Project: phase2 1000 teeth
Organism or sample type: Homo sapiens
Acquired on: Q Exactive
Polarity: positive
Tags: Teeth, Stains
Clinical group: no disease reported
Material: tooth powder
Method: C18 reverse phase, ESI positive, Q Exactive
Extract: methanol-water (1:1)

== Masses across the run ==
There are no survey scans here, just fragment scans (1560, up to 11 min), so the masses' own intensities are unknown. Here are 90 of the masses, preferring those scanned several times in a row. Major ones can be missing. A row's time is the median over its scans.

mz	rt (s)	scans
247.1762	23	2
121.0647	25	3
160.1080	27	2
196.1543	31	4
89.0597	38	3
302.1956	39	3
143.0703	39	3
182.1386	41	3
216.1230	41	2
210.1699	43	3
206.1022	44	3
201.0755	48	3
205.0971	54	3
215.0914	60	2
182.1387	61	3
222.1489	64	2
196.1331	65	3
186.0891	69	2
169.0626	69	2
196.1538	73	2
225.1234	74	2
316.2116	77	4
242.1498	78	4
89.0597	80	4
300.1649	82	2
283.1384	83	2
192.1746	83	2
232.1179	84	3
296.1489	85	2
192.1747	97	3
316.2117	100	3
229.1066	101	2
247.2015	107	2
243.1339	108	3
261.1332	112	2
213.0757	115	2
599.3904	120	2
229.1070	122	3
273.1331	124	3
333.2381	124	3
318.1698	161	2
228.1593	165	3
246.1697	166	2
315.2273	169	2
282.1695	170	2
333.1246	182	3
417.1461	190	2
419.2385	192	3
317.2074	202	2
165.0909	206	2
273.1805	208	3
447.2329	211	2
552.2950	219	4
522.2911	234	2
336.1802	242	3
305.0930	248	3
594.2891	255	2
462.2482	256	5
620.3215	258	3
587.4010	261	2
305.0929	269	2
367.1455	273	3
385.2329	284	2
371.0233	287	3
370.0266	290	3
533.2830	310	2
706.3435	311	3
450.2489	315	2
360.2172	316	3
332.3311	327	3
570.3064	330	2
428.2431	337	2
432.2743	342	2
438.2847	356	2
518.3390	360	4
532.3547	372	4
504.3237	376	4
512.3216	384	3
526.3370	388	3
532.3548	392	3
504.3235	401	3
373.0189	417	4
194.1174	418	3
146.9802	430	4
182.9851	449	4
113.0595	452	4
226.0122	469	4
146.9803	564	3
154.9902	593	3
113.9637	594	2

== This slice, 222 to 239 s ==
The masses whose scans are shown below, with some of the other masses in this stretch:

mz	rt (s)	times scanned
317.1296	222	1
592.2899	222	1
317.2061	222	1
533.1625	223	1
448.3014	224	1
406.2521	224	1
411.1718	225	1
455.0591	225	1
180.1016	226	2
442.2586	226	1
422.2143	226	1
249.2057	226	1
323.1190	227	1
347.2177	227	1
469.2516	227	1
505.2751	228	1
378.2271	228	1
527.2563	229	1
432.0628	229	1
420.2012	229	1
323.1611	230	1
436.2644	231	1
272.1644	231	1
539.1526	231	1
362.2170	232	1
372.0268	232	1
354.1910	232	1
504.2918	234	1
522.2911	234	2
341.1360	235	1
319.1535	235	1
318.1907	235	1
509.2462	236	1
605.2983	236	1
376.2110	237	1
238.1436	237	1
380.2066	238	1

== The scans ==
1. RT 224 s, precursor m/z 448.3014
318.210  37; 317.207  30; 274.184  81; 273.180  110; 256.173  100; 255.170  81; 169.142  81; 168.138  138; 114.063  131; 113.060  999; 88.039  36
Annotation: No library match. Formula: undetermined. By mass alone: 168.138 C10H18NO+, 113.060 C6H9O2+.

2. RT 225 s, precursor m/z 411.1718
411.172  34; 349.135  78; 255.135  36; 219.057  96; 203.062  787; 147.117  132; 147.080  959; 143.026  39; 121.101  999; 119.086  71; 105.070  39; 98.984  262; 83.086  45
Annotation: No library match. Candidate ion formulas, none certain: C24H28O4P+ 0.88; C25H28ClO3+ 0.11. The first would be C24H27O4P as [M+H]+. Under C24H28O4P+: peaks explained: 147.117 C11H15+, 147.080 C10H11O+, 121.101 C9H13+, 119.086 C9H11+, 98.984 H4O4P+, 83.086 C6H11+.

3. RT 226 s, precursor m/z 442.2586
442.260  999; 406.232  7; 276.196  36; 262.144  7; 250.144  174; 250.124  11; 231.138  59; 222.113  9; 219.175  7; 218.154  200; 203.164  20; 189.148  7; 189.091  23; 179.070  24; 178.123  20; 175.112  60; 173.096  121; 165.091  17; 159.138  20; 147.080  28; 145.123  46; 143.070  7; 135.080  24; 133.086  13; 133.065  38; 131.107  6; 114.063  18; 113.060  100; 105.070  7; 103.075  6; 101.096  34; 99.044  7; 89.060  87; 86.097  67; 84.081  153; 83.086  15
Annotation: Likely formula C26H35NO5 ([M+H]+, ion C26H36NO5+).
Annotated peaks:
- 442.260 C26H36NO5+ (precursor)
- 276.196 C17H26NO2+
- 250.144 C14H20NO3+
- 250.124 C17H16NO+
- 231.138 C15H19O2+
- 222.113 C12H16NO3+
- 218.154 C14H20NO+
- 203.164 C11H23O3+
- 189.091 C12H13O2+
- 179.070 C10H11O3+
- 178.123 C11H16NO+
- 175.112 C12H15O+
- 173.096 C12H13O+
- 165.091 C10H13O2+
- 159.138 C9H19O2+
- 147.080 C10H11O+
- 145.123 C8H17O2+
- 135.080 C9H11O+
- 133.065 C9H9O+
- 113.060 C6H9O2+
- 101.096 C6H13O+
- 86.097 C5H12N+
- 84.081 C5H10N+
- 83.086 C6H11+

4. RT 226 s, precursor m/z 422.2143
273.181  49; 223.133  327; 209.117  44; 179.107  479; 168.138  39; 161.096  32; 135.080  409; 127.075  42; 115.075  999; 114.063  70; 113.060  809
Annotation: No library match. Formula: undetermined. By mass alone: 135.080 C9H11O+, 115.075 C6H11O2+, 113.060 C6H9O2+.

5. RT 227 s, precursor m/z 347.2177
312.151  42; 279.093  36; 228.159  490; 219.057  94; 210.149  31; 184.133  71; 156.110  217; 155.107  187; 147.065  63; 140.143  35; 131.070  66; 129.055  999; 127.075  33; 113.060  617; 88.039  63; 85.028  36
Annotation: Best ion formula, uncertain: C16H31N2O6+.
Annotated peaks:
- 228.159 C12H22NO3+
- 184.133 C10H18NO2+
- 155.107 C9H15O2+
- 147.065 C6H11O4+
- 131.070 C6H11O3+
- 129.055 C6H9O3+
- 113.060 C6H9O2+
- 88.039 C3H6NO2+

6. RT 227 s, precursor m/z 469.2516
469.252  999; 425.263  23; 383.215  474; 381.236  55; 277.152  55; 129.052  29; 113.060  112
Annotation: Likely formula C21H38N2O8 ([M+Na]+, ion C21H38N2NaO8+).
Annotated peaks:
- 469.252 C21H38N2NaO8+ (precursor)
- 425.263 C20H38N2NaO6+ loss of CO2
- 383.215 C17H32N2NaO6+ loss of C4H6O2
- 381.236 C18H34N2NaO5+ loss of C3H4O3
- 277.152 C13H22N2NaO3+
- 129.052 C4H10NaO3+
- 113.060 C6H9O2+

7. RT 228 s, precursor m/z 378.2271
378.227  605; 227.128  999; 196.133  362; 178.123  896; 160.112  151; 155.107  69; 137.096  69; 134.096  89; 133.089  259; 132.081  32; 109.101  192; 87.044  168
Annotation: Best ion formula, uncertain: C21H32NO5+.
Annotated peaks:
- 378.227 C21H32NO5+ (precursor)
- 227.128 C12H19O4+
- 196.133 C11H18NO2+
- 178.123 C11H16NO+
- 160.112 C11H14N+
- 155.107 C9H15O2+
- 137.096 C9H13O+
- 134.096 C9H12N+
- 109.101 C8H13+
- 87.044 C4H7O2+

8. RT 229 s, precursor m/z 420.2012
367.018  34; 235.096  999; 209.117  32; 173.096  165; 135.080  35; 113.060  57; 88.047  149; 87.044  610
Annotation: Likely formula C22H26O7 ([M+NH4]+, ion C22H30NO7+).
Annotated peaks:
- 235.096 C13H15O4+
- 173.096 C12H13O+
- 113.060 C6H9O2+
- 87.044 C4H7O2+
Ranked candidates for C22H26O7 [M+NH4]+:
- CC(C)(c1ccc(OCC(O)CO)cc1)c1ccc(OCC2COC(=O)O2)cc1 (in silico) 0.21
- other 0.79

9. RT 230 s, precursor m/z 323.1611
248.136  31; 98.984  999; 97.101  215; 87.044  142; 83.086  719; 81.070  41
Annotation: Likely formula C14H27O6P ([M+H]+, ion C14H28O6P+). Class: Organic phosphoric acids and derivatives.
Annotated peaks:
- 98.984 H4O4P+
- 97.101 C7H13+
- 87.044 C4H7O2+
- 83.086 C6H11+
- 81.070 C6H9+
Ranked candidates for C14H27O6P [M+H]+:
- 10-Methacryloyloxydecyl dihydrogen phosphate, C=C(C)C(=O)OCCCCCCCCCCOP(=O)(O)O 0.46
- 10-phosphonooxydecyl but-2-enoate, CC=CC(=O)OCCCCCCCCCCOP(=O)(O)O 0.10
- 2-phosphonooxydecyl 2-methylprop-2-enoate, C=C(C)C(=O)OCC(CCCCCCCC)OP(=O)(O)O 0.03
- other 0.41

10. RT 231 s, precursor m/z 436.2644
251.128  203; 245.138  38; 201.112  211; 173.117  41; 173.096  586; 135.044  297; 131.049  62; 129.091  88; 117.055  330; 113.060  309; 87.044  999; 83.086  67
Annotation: Best ion formula, uncertain: C19H38N3O8+. This ion alone may not settle the call.
Annotated peaks:
- 201.112 C10H17O4+
- 173.117 C9H17O3+
- 173.096 C12H13O+
- 135.044 C8H7O2+
- 131.049 C9H7O+
- 129.091 C7H13O2+
- 117.055 C5H9O3+
- 113.060 C6H9O2+
- 87.044 C4H7O2+
- 83.086 C6H11+

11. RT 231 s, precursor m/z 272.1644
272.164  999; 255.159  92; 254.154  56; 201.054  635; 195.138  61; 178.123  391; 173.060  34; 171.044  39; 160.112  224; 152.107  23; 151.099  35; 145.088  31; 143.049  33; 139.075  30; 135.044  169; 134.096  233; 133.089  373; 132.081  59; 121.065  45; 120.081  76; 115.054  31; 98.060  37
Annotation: Likely formula C17H21NO2 ([M+H]+, ion C17H22NO2+).
Annotated peaks:
- 272.164 C17H22NO2+ (precursor)
- 254.154 C17H20NO+ loss of H2O
- 195.138 C12H19O2+ loss of C5H3N
- 178.123 C11H16NO+ loss of C6H6O
- 173.060 C11H9O2+ loss of C6H13N
- 171.044 C11H7O2+
- 160.112 C11H14N+
- 143.049 C10H7O+
- 139.075 C8H11O2+
- 135.044 C8H7O2+
- 134.096 C9H12N+
- 132.081 C9H10N+
- 121.065 C8H9O+
- 120.081 C8H10N+
- 115.054 C9H7+
- 98.060 C5H8NO+
Ranked candidates for C17H21NO2 [M+H]+:
- 2-[3-methyl-N-(2-phenoxyethyl)anilino]ethanol, Cc1cccc(N(CCO)CCOc2ccccc2)c1 0.46
- other 0.54

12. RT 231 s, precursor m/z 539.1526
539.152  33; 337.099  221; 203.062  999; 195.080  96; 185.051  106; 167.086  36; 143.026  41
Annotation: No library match. Candidate ion formulas, none certain: C21H32O14P+ 0.76. The first would be C21H31O14P as [M+H]+.

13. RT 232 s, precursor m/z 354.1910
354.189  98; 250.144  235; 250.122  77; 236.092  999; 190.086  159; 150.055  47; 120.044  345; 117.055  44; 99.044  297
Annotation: Likely formula C18H27NO6 ([M+H]+, ion C18H28NO6+). Class: Benzene and substituted derivatives.
Annotated peaks:
- 354.189 C18H28NO6+ (precursor)
- 250.144 C14H20NO3+
- 250.122 C17H16NO+
- 236.092 C12H14NO4+
- 190.086 C11H12NO2+
- 150.055 C8H8NO2+
- 120.044 C7H6NO+
- 117.055 C5H9O3+
- 99.044 C5H7O2+

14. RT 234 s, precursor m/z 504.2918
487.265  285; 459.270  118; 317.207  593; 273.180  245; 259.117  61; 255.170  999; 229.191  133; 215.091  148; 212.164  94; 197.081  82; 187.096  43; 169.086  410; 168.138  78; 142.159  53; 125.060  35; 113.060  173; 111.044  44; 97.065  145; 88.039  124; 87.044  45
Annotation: Likely formula C23H38N2O9 ([M+NH4]+, ion C23H42N3O9+).
Annotated peaks:
- 487.265 C23H39N2O9+ loss of NH3
- 459.270 C22H39N2O8+ loss of CH3NO
- 317.207 C15H29N2O5+
- 273.180 C13H25N2O4+
- 259.117 C12H19O6+
- 255.170 C13H23N2O3+
- 229.191 C12H25N2O2+
- 215.091 C10H15O5+
- 212.164 C12H22NO2+
- 197.081 C10H13O4+
- 187.096 C9H15O4+
- 169.086 C9H13O3+
- 168.138 C10H18NO+
- 142.159 C9H20N+
- 113.060 C6H9O2+
- 111.044 C6H7O2+
- 97.065 C6H9O+
- 88.039 C3H6NO2+
- 87.044 C4H7O2+

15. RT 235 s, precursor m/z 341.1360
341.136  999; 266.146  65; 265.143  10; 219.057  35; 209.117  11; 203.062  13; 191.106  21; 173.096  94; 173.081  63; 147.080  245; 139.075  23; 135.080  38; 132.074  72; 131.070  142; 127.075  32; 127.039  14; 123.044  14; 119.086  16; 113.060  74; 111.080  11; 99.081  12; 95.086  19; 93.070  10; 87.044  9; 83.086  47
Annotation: Best ion formula, uncertain: C18H22NaO5+.
Annotated peaks:
- 341.136 C18H22NaO5+ (precursor)
- 265.143 C15H21O4+ loss of C3HNaO
- 209.117 C12H17O3+
- 191.106 C12H15O2+
- 173.096 C12H13O+
- 173.081 C8H13O4+
- 147.080 C10H11O+
- 139.075 C8H11O2+
- 135.080 C9H11O+
- 131.070 C6H11O3+
- 127.075 C7H11O2+
- 127.039 C6H7O3+
- 123.044 C7H7O2+
- 119.086 C9H11+
- 113.060 C6H9O2+
- 111.080 C7H11O+
- 99.081 C6H11O+
- 95.086 C7H11+
- 83.086 C6H11+

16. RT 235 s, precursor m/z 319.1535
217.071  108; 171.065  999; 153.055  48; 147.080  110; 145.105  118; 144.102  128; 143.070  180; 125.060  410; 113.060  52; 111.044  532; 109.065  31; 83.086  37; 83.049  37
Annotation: Best ion formula, uncertain: C18H23O5+.
Annotated peaks:
- 171.065 C8H11O4+
- 153.055 C8H9O3+
- 147.080 C10H11O+
- 143.070 C7H11O3+
- 125.060 C7H9O2+
- 113.060 C6H9O2+
- 111.044 C6H7O2+
Ranked candidates for C18H22O5 [M+H]+:
- ethyl 4-(2-benzyl-1,3-dioxol-4-yl)-4-methyl-2-oxopentanoate, CCOC(=O)C(=O)CC(C)(C)C1=COC(Cc2ccccc2)O1 0.11
- other 0.89

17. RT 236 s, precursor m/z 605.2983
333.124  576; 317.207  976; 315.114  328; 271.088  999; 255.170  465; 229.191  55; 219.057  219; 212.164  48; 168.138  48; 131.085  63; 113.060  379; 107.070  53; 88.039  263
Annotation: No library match. Candidate ion formulas, none certain: C36H40F3N2O3+ 0.45. By mass alone: 131.085 C10H11+, 113.060 C6H9O2+, 107.070 C4H11O3+, 88.039 C3H6NO2+.

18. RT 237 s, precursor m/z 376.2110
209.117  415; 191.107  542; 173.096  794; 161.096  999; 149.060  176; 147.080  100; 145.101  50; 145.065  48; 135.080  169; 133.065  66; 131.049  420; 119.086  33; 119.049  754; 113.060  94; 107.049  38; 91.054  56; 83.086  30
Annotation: [M+NH4]+ of C21H26O5; best candidate, uncertain: Bisphenol A (2,3-dihydroxypropyl) glycidyl ether, CC(C)(c1ccc(OCC(O)CO)cc1)c1ccc(OCC2CO2)cc1.
Annotated peaks:
- 209.117 C12H17O3+
- 191.107 C12H15O2+
- 173.096 C12H13O+
- 161.096 C11H13O+
- 149.060 C9H9O2+
- 147.080 C10H11O+
- 145.101 C11H13+
- 145.065 C10H9O+
- 135.080 C9H11O+
- 133.065 C9H9O+
- 131.049 C9H7O+
- 119.049 C8H7O+
- 113.060 C6H9O2+
- 91.054 C7H7+
Ranked candidates for C21H26O5 [M+NH4]+:
- Bisphenol A (2,3-dihydroxypropyl) glycidyl ether, CC(C)(c1ccc(OCC(O)CO)cc1)c1ccc(OCC2CO2)cc1 0.65
- other 0.35

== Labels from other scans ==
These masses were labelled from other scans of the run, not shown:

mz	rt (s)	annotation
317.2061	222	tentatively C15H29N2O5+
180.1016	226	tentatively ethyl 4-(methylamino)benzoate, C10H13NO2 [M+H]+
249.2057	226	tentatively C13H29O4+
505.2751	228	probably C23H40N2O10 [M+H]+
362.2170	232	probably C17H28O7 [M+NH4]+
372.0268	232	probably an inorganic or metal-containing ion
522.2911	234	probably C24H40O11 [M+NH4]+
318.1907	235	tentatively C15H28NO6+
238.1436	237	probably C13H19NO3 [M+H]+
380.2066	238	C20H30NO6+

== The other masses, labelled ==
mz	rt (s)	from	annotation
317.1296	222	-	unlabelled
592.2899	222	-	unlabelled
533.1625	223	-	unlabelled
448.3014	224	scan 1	unlabelled
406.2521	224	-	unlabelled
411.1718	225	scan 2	unlabelled
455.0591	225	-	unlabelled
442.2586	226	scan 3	probably C26H35NO5 [M+H]+
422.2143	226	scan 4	unlabelled
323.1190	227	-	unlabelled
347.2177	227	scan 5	tentatively C16H31N2O6+
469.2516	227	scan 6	probably C21H38N2O8 [M+Na]+
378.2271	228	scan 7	tentatively C21H32NO5+
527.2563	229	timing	probably [M+Na]+ of the molecule that gives 505.2751 (C23H40N2O10)
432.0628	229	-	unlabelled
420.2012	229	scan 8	probably C22H26O7 [M+NH4]+
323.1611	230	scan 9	probably C14H27O6P [M+H]+
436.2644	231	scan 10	tentatively C19H38N3O8+
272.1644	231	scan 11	probably C17H21NO2 [M+H]+
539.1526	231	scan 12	unlabelled
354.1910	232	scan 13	probably C18H27NO6 [M+H]+
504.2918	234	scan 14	probably C23H38N2O9 [M+NH4]+
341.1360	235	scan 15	tentatively C18H22NaO5+
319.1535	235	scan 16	tentatively C18H23O5+
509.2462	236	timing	probably [M+Na]+ of the molecule that gives 504.2918 (C23H38N2O9)
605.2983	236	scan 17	unlabelled
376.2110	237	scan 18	tentatively Bisphenol A (2,3-dihydroxypropyl) glycidyl ether, C21H26O5 [M+NH4]+, usually a lab contaminant

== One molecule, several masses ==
- At 228 s, 2 masses probably come from one molecule, C23H40N2O10: 505.2751 [M+H]+ and 527.2563 [M+Na]+.
- At 234 s, 2 masses probably come from one molecule, C23H38N2O9: 504.2918 [M+NH4]+ and 509.2462 [M+Na]+.